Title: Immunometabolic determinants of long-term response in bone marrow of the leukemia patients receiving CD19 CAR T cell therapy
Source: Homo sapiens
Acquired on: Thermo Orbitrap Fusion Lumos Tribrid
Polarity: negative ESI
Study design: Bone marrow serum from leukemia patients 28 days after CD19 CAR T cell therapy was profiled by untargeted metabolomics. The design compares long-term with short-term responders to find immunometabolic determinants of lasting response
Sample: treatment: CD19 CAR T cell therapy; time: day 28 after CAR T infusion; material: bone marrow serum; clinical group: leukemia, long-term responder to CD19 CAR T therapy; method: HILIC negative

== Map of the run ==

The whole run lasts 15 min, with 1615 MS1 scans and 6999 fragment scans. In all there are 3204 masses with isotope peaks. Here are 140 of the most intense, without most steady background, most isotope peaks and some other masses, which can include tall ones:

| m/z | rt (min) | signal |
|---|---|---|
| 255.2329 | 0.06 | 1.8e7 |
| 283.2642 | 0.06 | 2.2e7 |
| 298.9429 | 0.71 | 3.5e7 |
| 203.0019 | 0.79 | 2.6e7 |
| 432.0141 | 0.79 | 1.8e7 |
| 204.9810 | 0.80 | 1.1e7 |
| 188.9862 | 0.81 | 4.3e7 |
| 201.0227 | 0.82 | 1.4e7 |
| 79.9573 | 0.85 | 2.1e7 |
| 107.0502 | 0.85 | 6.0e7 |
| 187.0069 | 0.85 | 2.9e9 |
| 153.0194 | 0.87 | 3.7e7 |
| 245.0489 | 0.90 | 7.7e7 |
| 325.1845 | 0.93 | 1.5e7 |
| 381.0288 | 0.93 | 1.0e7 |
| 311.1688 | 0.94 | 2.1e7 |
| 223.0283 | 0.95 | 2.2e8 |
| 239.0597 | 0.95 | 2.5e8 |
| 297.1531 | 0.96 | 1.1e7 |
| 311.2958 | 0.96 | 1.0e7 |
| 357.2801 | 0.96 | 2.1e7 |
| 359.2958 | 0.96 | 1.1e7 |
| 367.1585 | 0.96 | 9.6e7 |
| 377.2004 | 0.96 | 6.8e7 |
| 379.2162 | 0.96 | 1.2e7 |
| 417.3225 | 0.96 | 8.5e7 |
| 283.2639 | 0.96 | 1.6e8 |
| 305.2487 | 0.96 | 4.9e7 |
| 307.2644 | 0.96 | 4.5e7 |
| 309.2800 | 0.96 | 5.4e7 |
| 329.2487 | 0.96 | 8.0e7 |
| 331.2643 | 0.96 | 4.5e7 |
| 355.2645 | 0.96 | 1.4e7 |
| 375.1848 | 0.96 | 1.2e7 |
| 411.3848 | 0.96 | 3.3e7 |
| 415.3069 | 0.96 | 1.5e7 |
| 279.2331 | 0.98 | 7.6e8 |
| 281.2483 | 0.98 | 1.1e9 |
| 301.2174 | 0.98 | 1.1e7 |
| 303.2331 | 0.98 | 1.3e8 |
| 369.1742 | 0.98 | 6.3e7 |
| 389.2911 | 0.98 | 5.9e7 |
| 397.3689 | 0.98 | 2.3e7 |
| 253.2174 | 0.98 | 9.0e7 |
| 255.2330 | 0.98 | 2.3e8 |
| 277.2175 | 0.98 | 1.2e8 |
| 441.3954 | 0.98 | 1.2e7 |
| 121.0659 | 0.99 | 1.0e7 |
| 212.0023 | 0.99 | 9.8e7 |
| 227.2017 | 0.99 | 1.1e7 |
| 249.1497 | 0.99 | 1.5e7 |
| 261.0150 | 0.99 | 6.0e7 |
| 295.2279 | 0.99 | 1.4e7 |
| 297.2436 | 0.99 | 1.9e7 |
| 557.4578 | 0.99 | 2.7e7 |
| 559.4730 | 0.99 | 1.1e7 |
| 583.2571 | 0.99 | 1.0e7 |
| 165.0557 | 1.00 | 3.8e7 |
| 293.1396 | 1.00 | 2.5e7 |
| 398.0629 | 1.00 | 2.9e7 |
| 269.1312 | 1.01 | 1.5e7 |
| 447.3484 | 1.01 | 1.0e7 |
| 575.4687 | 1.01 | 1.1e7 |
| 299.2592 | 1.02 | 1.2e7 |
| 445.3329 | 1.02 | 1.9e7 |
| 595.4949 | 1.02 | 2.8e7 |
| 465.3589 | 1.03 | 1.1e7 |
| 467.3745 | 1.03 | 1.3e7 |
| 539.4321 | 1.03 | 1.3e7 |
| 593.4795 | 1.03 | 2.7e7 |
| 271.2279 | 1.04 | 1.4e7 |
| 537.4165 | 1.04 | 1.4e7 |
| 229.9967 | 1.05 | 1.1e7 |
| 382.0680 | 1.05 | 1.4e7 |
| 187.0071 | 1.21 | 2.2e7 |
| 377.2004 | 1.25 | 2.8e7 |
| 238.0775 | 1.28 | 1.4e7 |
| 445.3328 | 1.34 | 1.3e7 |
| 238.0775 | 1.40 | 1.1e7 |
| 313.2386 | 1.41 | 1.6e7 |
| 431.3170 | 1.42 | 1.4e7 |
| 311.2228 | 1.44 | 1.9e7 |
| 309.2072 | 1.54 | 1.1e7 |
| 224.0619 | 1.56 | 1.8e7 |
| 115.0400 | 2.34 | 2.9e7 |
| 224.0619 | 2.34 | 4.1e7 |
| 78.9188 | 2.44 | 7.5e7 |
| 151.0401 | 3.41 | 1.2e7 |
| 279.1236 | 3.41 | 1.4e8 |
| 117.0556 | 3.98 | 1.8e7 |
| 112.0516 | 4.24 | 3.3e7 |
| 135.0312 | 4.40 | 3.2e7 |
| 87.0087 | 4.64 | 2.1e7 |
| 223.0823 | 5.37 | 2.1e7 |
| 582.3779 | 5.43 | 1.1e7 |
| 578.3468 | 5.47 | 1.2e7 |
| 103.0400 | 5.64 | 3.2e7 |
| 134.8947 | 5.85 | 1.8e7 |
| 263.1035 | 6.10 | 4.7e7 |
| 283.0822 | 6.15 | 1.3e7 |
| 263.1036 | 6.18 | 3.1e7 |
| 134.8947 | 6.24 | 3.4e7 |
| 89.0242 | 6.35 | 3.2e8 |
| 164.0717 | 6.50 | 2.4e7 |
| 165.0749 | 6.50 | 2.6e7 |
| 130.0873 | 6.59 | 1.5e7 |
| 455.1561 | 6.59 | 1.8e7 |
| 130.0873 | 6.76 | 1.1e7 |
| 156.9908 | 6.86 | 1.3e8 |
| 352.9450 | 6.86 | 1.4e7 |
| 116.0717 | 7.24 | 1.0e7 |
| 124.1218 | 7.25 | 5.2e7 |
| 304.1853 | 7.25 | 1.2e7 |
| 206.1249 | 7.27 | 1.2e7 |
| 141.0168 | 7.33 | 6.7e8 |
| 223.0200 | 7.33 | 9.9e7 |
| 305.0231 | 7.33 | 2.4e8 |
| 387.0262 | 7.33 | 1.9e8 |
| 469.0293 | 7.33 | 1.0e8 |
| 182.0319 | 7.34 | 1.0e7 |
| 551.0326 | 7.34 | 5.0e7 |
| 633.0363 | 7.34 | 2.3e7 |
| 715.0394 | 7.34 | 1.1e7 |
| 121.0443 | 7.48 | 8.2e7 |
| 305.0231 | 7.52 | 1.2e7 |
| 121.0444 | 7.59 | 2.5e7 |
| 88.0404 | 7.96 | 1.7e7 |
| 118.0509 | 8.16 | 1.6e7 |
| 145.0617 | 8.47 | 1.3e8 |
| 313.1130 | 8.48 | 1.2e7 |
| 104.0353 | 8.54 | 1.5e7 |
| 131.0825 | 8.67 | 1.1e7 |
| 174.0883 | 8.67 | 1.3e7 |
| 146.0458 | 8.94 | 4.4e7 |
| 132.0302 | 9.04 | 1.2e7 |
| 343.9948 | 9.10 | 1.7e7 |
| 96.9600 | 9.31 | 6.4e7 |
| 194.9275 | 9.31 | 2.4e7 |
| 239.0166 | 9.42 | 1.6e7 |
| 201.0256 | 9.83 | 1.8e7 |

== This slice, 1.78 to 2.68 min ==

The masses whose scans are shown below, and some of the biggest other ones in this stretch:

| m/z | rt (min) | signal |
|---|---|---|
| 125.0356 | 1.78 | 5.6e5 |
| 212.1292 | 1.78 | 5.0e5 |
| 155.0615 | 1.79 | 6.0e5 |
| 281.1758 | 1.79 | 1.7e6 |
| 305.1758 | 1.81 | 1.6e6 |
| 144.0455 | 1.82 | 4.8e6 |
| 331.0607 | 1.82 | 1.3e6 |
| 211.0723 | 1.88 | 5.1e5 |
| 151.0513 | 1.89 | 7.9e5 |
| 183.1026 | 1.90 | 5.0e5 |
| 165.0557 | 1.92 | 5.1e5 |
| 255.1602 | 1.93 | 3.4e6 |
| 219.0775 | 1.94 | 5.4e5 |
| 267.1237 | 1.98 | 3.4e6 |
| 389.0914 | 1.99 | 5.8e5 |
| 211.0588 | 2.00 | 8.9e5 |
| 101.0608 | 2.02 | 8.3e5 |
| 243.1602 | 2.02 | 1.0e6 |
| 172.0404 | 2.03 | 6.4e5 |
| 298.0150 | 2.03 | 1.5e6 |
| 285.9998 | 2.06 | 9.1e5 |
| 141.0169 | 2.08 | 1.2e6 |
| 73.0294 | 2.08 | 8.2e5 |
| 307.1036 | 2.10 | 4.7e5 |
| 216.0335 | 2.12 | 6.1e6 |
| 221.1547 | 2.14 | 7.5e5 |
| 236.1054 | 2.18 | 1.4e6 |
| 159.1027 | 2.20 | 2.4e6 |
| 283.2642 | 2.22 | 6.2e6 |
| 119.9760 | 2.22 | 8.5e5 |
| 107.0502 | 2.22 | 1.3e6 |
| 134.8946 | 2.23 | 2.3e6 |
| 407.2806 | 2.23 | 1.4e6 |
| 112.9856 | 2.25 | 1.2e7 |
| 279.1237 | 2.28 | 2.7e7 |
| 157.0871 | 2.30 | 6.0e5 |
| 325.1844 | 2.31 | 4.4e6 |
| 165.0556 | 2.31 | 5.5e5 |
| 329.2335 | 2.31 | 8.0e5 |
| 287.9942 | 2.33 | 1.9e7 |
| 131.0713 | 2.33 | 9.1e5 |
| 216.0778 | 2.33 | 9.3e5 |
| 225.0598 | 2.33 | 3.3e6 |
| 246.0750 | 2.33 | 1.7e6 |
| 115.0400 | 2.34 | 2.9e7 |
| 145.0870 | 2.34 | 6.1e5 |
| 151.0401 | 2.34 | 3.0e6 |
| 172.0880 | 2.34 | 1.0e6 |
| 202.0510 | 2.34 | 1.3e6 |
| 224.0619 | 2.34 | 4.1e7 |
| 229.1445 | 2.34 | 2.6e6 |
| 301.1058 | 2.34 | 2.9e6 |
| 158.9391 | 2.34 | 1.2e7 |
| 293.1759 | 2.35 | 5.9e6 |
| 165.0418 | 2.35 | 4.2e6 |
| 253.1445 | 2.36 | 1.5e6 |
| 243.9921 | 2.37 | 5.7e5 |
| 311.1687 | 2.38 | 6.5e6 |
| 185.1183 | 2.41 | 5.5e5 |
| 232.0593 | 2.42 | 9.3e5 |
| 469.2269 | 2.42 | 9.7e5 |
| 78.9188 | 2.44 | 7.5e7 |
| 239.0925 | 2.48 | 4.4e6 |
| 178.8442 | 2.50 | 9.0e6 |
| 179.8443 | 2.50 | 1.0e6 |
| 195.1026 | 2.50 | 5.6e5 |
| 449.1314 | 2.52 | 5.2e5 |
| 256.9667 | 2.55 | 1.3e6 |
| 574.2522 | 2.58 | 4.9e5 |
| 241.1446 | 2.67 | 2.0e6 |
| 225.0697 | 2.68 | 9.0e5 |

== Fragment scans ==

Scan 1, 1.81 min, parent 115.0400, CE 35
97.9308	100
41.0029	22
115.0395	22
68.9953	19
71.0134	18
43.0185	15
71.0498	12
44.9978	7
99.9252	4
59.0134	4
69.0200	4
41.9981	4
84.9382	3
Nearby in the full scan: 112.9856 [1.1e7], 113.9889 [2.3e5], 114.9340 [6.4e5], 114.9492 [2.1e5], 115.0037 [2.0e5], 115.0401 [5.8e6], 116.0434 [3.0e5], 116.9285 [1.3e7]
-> The ion is C5H7O3-.

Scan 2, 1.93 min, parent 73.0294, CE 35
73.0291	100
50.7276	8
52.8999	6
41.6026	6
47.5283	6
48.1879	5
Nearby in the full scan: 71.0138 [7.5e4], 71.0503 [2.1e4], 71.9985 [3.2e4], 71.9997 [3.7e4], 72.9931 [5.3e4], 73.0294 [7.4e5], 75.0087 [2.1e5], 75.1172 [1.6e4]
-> The ion is C3H5O2-. This scan alone may not settle the call.

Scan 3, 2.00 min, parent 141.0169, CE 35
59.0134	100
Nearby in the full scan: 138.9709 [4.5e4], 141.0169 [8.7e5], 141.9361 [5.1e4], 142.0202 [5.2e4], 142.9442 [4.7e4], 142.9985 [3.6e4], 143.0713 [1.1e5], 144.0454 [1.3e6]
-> The ion is C4H6NaO4-. Another ion of the same compound would help confirm this. Confidence 0.95.
Fragment ions:
59.0134 C2H3O2- (loss of C2H3NaO2)

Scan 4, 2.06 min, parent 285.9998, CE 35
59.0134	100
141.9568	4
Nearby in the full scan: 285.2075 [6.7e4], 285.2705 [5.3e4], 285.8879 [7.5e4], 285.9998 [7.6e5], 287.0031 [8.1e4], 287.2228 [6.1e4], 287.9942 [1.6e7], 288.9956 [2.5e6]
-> Fragments with one fitting formula: 59.0134 C2H3O2-. Tentative formulas, best first: C5H10N3O7P2- 0.14; C6H10ClN3O6P- 0.10. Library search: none.

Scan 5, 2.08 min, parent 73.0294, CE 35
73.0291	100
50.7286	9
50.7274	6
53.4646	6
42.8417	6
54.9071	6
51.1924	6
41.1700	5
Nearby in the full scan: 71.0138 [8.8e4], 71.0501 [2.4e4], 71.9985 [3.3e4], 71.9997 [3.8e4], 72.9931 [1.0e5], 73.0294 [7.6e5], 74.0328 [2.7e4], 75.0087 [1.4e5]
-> The ion is C3H5O2-. This scan alone may not settle the call.

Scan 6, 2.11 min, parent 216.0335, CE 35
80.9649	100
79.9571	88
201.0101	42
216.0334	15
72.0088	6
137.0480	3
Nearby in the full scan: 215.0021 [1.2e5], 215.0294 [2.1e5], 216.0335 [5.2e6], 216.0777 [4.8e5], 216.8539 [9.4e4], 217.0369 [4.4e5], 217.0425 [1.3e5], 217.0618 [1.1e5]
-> C8H10NO4S-; most likely C8H11NO4S as [M-H]-. No structure assigned. Confidence 1.00.
Fragment ions:
72.0088 C2H2NO2-
80.9649 HO3S-
201.0101 C7H7NO4S-•
216.0334 C8H10NO4S- (precursor)

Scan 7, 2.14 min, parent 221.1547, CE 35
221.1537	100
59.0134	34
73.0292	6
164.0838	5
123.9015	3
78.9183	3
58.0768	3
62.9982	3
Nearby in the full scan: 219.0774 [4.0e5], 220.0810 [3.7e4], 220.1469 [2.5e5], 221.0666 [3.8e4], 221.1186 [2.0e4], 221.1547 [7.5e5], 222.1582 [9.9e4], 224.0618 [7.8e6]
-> C14H21O2-; most likely C14H22O2 as [M-H]-. No structure assigned. Confidence 0.97. Class: Benzene and substituted derivatives.
Structure candidates for C14H22O2 [M-H]-, most likely first:
2,5-Di-tert-butylhydroquinone, CC(C)(C)c1cc(O)c(C(C)(C)C)cc1O: 33%
2,6-Di-tert-butylhydroquinone, CC(C)(C)c1cc(O)cc(C(C)(C)C)c1O: 14%
not listed: 53%
Fragment ions:
59.0134 C2H3O2-
73.0292 C3H5O2-
164.0838 C10H12O2-•
221.1537 C14H21O2- (precursor)

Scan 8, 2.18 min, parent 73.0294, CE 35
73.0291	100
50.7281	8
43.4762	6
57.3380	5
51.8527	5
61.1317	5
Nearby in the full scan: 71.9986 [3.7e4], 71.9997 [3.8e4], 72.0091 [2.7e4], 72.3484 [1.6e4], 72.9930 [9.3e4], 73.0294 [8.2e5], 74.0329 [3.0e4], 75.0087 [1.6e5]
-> The ion is C3H5O2-. This scan alone may not settle the call.

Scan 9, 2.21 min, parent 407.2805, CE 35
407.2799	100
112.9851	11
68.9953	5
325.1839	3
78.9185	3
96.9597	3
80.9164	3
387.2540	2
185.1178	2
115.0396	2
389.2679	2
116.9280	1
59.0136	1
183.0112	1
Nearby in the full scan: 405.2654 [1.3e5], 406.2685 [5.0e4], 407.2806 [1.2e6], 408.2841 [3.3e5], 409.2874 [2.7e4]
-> Best ion formula, uncertain: C24H39O5-. The call may need more than this one scan.

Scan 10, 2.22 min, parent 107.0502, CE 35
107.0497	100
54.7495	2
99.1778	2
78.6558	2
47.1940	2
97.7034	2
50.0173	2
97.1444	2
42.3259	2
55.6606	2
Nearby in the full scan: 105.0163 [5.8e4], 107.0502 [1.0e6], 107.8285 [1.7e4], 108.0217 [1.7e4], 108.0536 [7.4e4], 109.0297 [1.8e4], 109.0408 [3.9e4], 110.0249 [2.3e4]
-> The ion is C7H7O-. Possibly formed in the source.

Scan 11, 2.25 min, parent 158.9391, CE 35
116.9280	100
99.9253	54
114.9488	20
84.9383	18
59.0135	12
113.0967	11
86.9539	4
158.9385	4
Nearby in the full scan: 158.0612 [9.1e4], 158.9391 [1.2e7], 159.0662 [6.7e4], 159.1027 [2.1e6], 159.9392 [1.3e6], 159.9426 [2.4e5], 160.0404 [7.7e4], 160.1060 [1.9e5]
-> Likely inorganic or metal-containing ion. Confidence 0.80.

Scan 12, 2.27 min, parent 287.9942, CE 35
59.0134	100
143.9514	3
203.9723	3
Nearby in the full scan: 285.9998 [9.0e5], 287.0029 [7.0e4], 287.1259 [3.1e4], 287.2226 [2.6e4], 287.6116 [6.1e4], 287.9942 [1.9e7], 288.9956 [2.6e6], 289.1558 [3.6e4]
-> Fragments with one fitting formula: 59.0134 C2H3O2-. Tentative formulas, best first: C8H8N3O5P2- 0.48. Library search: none.

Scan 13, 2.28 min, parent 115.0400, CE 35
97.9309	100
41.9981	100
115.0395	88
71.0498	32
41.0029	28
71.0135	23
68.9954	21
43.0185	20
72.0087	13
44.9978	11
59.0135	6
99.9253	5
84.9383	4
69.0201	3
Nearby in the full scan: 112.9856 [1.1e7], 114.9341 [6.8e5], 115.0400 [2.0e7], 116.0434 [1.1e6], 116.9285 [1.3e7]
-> The ion is C5H7O3-.

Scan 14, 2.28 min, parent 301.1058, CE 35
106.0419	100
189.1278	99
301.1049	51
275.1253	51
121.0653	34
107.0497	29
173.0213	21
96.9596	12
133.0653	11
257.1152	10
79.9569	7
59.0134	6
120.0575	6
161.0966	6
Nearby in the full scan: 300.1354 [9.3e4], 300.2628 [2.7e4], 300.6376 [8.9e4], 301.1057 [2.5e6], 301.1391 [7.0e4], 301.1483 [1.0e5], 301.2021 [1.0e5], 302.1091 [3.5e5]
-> C15H18NaO5-; most likely C15H20O5 as [M+Na-2H]-. No structure assigned. Another ion of the same compound would help confirm this. Confidence 0.92.
Fragment ions:
59.0134 C2H3O2-
106.0419 C7H6O-•
107.0497 C7H7O-
121.0653 C8H9O-
133.0653 C9H9O-
161.0966 C11H13O-
173.0213 C8H6NaO3-
189.1278 C13H17O-
257.1152 C14H18NaO3- (loss of CO2)
301.1049 C15H18NaO5- (precursor)

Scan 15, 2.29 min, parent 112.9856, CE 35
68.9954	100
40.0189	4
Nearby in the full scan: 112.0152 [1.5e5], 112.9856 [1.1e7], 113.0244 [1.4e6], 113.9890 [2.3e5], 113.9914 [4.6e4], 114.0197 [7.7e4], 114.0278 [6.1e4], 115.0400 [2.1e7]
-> [M-H]- of C2HF3O2; best candidate, uncertain: Trifluoroacetic acid, O=C(O)C(F)(F)F. Confidence 0.66.
Structure candidates for C2HF3O2 [M-H]-, most likely first:
Trifluoroacetic acid, O=C(O)C(F)(F)F: 66%
not listed: 34%
Fragment ions:
68.9954 CF3- (loss of CO2)

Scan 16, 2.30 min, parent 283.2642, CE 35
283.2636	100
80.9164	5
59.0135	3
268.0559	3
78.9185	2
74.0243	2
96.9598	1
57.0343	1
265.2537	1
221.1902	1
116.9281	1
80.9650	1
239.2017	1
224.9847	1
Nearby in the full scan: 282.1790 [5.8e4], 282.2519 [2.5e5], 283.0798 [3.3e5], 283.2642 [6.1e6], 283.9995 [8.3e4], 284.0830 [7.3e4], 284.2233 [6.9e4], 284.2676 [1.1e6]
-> The ion is C18H35O2-.

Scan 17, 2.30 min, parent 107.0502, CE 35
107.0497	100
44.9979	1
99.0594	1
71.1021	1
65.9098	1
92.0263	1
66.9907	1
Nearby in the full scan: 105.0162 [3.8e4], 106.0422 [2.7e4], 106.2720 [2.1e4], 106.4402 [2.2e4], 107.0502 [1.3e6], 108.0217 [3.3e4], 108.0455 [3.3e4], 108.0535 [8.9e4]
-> Best ion formula, uncertain: C7H7O-.

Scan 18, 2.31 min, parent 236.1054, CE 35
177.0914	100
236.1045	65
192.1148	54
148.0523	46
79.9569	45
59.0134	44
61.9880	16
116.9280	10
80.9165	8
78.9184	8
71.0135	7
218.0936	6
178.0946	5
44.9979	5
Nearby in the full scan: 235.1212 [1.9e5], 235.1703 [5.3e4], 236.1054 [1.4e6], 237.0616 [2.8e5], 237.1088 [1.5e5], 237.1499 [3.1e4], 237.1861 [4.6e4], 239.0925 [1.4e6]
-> Neutral losses: CO2 to 192.1148. Fragments with one fitting formula: 71.0135 C3H3O2-, 59.0134 C2H3O2-. Tentative formulas, best first: C9H19NO4P- 0.09. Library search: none.

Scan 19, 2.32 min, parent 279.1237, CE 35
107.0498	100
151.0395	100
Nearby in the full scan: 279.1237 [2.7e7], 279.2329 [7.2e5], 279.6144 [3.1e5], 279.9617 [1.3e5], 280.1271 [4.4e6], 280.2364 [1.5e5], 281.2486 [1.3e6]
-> C15H19O5-; most likely C15H20O5 as [M-H]-. No structure assigned. Confidence 0.99. Class: Benzene and substituted derivatives.
Structure candidates for C15H20O5 [M-H]-, most likely first:
3-(4-carboxy-4-methylpentoxy)-4-methylbenzoic acid, Cc1ccc(C(=O)O)cc1OCCCC(C)(C)C(=O)O: 28%
not listed: 72%
Fragment ions:
107.0498 C7H7O-
151.0395 C8H7O3-

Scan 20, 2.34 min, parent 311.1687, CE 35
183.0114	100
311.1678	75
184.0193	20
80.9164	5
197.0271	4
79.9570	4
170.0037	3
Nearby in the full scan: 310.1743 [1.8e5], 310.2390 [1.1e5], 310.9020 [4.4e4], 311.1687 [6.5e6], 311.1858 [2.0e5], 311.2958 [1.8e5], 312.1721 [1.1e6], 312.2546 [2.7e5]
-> C17H27O3S-; most likely C17H28O3S as [M-H]-. No structure assigned. Confidence 0.99.
Structure candidates for C17H28O3S [M-H]-, most likely first:
4-undecan-3-ylbenzenesulfonic acid, CCCCCCCCC(CC)c1ccc(S(=O)(=O)O)cc1: 13%
4-undecan-6-ylbenzenesulfonic acid, CCCCCC(CCCCC)c1ccc(S(=O)(=O)O)cc1: 11%
C11-LAS, CCCCCCC(CCCC)c1ccc(S(=O)(=O)O)cc1: 7%
4-undecan-2-ylbenzenesulfonic acid, CCCCCCCCCC(C)c1ccc(S(=O)(=O)O)cc1: 7%
not listed: 62%
Fragment ions:
183.0114 C8H7O3S-
184.0193 C8H8O3S-•
197.0271 C9H9O3S-
311.1678 C17H27O3S- (precursor)

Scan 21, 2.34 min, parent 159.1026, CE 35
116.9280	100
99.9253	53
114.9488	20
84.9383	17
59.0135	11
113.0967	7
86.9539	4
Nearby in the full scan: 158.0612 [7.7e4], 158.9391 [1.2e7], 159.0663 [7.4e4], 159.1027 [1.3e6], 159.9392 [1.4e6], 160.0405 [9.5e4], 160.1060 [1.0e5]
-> The ion is C8H15O3-. Some main peaks are unassigned, so the spectrum may be mixed. The spectrum may be mixed.

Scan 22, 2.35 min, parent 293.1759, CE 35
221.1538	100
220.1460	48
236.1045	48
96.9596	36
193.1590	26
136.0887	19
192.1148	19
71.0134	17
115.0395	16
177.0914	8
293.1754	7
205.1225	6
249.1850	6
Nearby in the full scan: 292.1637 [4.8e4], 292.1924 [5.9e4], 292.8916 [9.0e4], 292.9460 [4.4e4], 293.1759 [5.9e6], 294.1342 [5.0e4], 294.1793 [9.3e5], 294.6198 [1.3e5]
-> Likely CC(C)(C)C1=CC(O)(CCC(=O)O)C=C(C(C)(C)C)C1=O or a close isomer (C17H26O4, [M-H]-). Confidence 0.83.
Structure candidates for C17H26O4 [M-H]-, most likely first:
CC(C)(C)C1=CC(O)(CCC(=O)O)C=C(C(C)(C)C)C1=O: 48%
not listed: 52%
Fragment ions:
71.0134 C3H3O2-
115.0395 C5H7O3-
136.0887 C9H12O-•
177.0914 C11H13O2-
192.1148 C12H16O2-•
193.1590 C13H21O-
205.1225 C13H17O2- (loss of C4H8O2)
220.1460 C14H20O2-•
221.1538 C14H21O2- (loss of C3H4O2)
236.1045 C13H16O4-•
249.1850 C16H25O2- (loss of CO2)
293.1754 C17H25O4- (precursor)

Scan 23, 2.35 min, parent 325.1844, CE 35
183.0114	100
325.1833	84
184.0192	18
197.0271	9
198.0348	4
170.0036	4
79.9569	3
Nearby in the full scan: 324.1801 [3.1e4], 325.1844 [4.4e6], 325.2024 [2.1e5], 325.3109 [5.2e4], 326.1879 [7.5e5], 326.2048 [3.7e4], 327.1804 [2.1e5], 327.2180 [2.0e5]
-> Tentatively 4-dodecan-6-ylbenzenesulfonic acid, CCCCCCC(CCCCC)c1ccc(S(=O)(=O)O)cc1 or a related isomer (C18H30O3S, [M-H]-). Confidence 0.52.
Fragment ions:
183.0114 C8H7O3S-
184.0192 C8H8O3S-•
197.0271 C9H9O3S-
325.1833 C18H29O3S- (precursor)

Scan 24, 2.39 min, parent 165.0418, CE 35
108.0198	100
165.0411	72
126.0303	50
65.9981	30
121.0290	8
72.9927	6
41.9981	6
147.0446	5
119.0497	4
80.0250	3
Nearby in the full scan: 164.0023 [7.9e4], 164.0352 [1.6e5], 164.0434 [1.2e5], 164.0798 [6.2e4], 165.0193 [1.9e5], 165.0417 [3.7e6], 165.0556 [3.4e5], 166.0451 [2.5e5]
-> [M-H]-, C6H6N4O2, Cn1c(=O)[nH]c2nc[nH]c2c1=O, 1-Methylxanthine [level 2] Regioisomers cannot be ruled out by MS2.
Fragment ions:
41.9981 CNO- cyanate
65.9981 C3NO- (loss of C3H5N3O)
80.0250 C3H2N3- (loss of C3H3NO2)
108.0198 C4H2N3O- (loss of C2H3NO)
126.0303 C4H4N3O2- (loss of C2HN)
165.0411 C6H5N4O2- (precursor)

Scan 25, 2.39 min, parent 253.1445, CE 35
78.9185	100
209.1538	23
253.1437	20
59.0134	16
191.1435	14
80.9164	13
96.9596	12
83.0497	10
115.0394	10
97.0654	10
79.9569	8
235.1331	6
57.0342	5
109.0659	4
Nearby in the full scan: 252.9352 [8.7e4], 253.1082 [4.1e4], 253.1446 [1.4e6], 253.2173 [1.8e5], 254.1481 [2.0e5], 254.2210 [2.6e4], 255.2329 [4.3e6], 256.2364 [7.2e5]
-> The ion is C14H21O4-. Some main peaks are unassigned, so the spectrum may be mixed.

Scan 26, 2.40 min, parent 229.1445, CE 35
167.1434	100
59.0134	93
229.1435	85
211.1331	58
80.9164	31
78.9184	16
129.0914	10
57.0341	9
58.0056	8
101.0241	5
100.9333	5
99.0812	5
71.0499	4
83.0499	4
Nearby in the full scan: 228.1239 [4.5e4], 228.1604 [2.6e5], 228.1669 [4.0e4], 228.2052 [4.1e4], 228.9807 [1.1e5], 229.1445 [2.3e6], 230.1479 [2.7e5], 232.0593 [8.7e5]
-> C12H21O4-; most likely C12H22O4 as [M-H]-. No structure assigned. Confidence 0.98.
Fragment ions:
57.0341 C3H5O-
59.0134 C2H3O2-
71.0499 C4H7O-
99.0812 C6H11O-
101.0241 C4H5O3-
129.0914 C7H13O2-
167.1434 C11H19O- (loss of CH2O3)
211.1331 C12H19O3- (loss of H2O)
229.1435 C12H21O4- (precursor)

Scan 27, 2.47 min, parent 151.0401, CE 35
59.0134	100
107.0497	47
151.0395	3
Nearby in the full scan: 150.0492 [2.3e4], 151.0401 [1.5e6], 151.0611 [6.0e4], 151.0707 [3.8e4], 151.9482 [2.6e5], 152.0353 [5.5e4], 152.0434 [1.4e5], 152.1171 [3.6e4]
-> The ion is C8H7O3-. Possibly formed in the source. Confidence 0.98.
Fragment ions:
59.0134 C2H3O2- (loss of C6H4O)
107.0497 C7H7O- (loss of CO2)
151.0395 C8H7O3- (precursor)

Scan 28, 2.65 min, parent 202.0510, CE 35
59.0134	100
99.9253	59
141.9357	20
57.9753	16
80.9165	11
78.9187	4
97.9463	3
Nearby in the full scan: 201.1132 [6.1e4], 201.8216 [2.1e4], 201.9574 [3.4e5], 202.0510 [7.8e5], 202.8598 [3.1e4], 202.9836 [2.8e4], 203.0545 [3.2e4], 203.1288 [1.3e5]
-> Best ion formula, uncertain: C11H8NO3-. Some main peaks are unassigned, so the spectrum may be mixed.

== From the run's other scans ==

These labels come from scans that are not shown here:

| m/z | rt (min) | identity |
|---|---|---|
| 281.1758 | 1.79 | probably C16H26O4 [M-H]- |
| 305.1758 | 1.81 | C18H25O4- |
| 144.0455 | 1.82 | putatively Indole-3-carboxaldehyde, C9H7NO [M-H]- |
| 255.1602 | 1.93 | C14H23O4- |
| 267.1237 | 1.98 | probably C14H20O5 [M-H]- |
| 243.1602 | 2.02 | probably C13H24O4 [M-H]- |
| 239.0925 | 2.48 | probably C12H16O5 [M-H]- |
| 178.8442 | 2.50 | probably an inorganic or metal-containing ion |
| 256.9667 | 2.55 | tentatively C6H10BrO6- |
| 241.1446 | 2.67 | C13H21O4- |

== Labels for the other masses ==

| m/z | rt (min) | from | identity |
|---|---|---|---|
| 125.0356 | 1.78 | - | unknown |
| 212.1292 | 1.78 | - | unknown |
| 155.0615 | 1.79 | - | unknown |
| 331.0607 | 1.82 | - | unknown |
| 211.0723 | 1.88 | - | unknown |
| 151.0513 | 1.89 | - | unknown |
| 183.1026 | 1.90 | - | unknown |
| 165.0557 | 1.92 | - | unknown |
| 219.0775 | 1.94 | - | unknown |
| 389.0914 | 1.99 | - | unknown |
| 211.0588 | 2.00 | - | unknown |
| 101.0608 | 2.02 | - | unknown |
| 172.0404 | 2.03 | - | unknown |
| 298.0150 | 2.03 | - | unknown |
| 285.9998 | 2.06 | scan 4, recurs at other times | unknown (perhaps background, or a peak's tail) |
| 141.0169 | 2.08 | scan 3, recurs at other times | probably C4H6NaO4- (perhaps background, or a peak's tail) |
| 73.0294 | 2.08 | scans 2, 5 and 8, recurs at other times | probably C3H5O2- (perhaps background, or a peak's tail) |
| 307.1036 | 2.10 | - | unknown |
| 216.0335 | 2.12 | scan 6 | probably C8H11NO4S [M-H]- |
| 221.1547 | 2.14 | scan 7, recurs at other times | probably C14H22O2 [M-H]- (perhaps background, or a peak's tail) |
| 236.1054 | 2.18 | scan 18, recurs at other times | unknown (perhaps background, or a peak's tail) |
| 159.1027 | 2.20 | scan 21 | probably C8H15O3- (the spectrum may be mixed) |
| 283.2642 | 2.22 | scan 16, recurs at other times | probably C18H35O2- (perhaps background, or a peak's tail) |
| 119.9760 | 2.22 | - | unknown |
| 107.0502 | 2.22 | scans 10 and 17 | probably C7H7O- |
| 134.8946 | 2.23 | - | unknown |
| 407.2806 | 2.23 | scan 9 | tentatively C24H39O5- |
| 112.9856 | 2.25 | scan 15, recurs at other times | tentatively Trifluoroacetic acid, C2HF3O2 [M-H]-, usually a lab contaminant (perhaps background, or a peak's tail) |
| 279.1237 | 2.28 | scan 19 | probably C15H20O5 [M-H]- |
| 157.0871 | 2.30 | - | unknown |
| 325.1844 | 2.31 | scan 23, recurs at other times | tentatively 4-dodecan-6-ylbenzenesulfonic acid or an isomer, C18H30O3S [M-H]-, usually a lab contaminant (perhaps background, or a peak's tail) |
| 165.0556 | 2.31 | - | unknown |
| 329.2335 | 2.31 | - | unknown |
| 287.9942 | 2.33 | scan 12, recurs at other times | unknown (perhaps background, or a peak's tail) |
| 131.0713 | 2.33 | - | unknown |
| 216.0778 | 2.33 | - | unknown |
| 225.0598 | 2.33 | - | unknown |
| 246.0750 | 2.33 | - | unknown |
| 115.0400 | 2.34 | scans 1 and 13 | probably C5H7O3- |
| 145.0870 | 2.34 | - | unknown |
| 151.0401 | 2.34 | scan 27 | probably C8H7O3- |
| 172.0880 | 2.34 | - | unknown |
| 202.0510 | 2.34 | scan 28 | tentatively C11H8NO3- (the spectrum may be mixed) |
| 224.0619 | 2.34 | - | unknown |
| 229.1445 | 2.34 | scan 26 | probably C12H22O4 [M-H]- |
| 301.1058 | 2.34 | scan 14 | probably C15H20O5 [M+Na-2H]- |
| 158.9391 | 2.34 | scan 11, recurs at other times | probably an inorganic or metal-containing ion (perhaps background, or a peak's tail) |
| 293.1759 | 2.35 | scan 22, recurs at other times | likely CC(C)(C)C1=CC(O)(CCC(=O)O)C=C(C(C)(C)C)C1=O or an isomer, C17H26O4 [M-H]-, usually a lab contaminant (perhaps background, or a peak's tail) |
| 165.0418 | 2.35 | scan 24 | putatively 1-Methylxanthine, C6H6N4O2 [M-H]- |
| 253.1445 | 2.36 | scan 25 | probably C14H21O4- (the spectrum may be mixed) |
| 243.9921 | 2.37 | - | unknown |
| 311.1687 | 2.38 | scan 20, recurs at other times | probably C17H28O3S [M-H]- (perhaps background, or a peak's tail) |
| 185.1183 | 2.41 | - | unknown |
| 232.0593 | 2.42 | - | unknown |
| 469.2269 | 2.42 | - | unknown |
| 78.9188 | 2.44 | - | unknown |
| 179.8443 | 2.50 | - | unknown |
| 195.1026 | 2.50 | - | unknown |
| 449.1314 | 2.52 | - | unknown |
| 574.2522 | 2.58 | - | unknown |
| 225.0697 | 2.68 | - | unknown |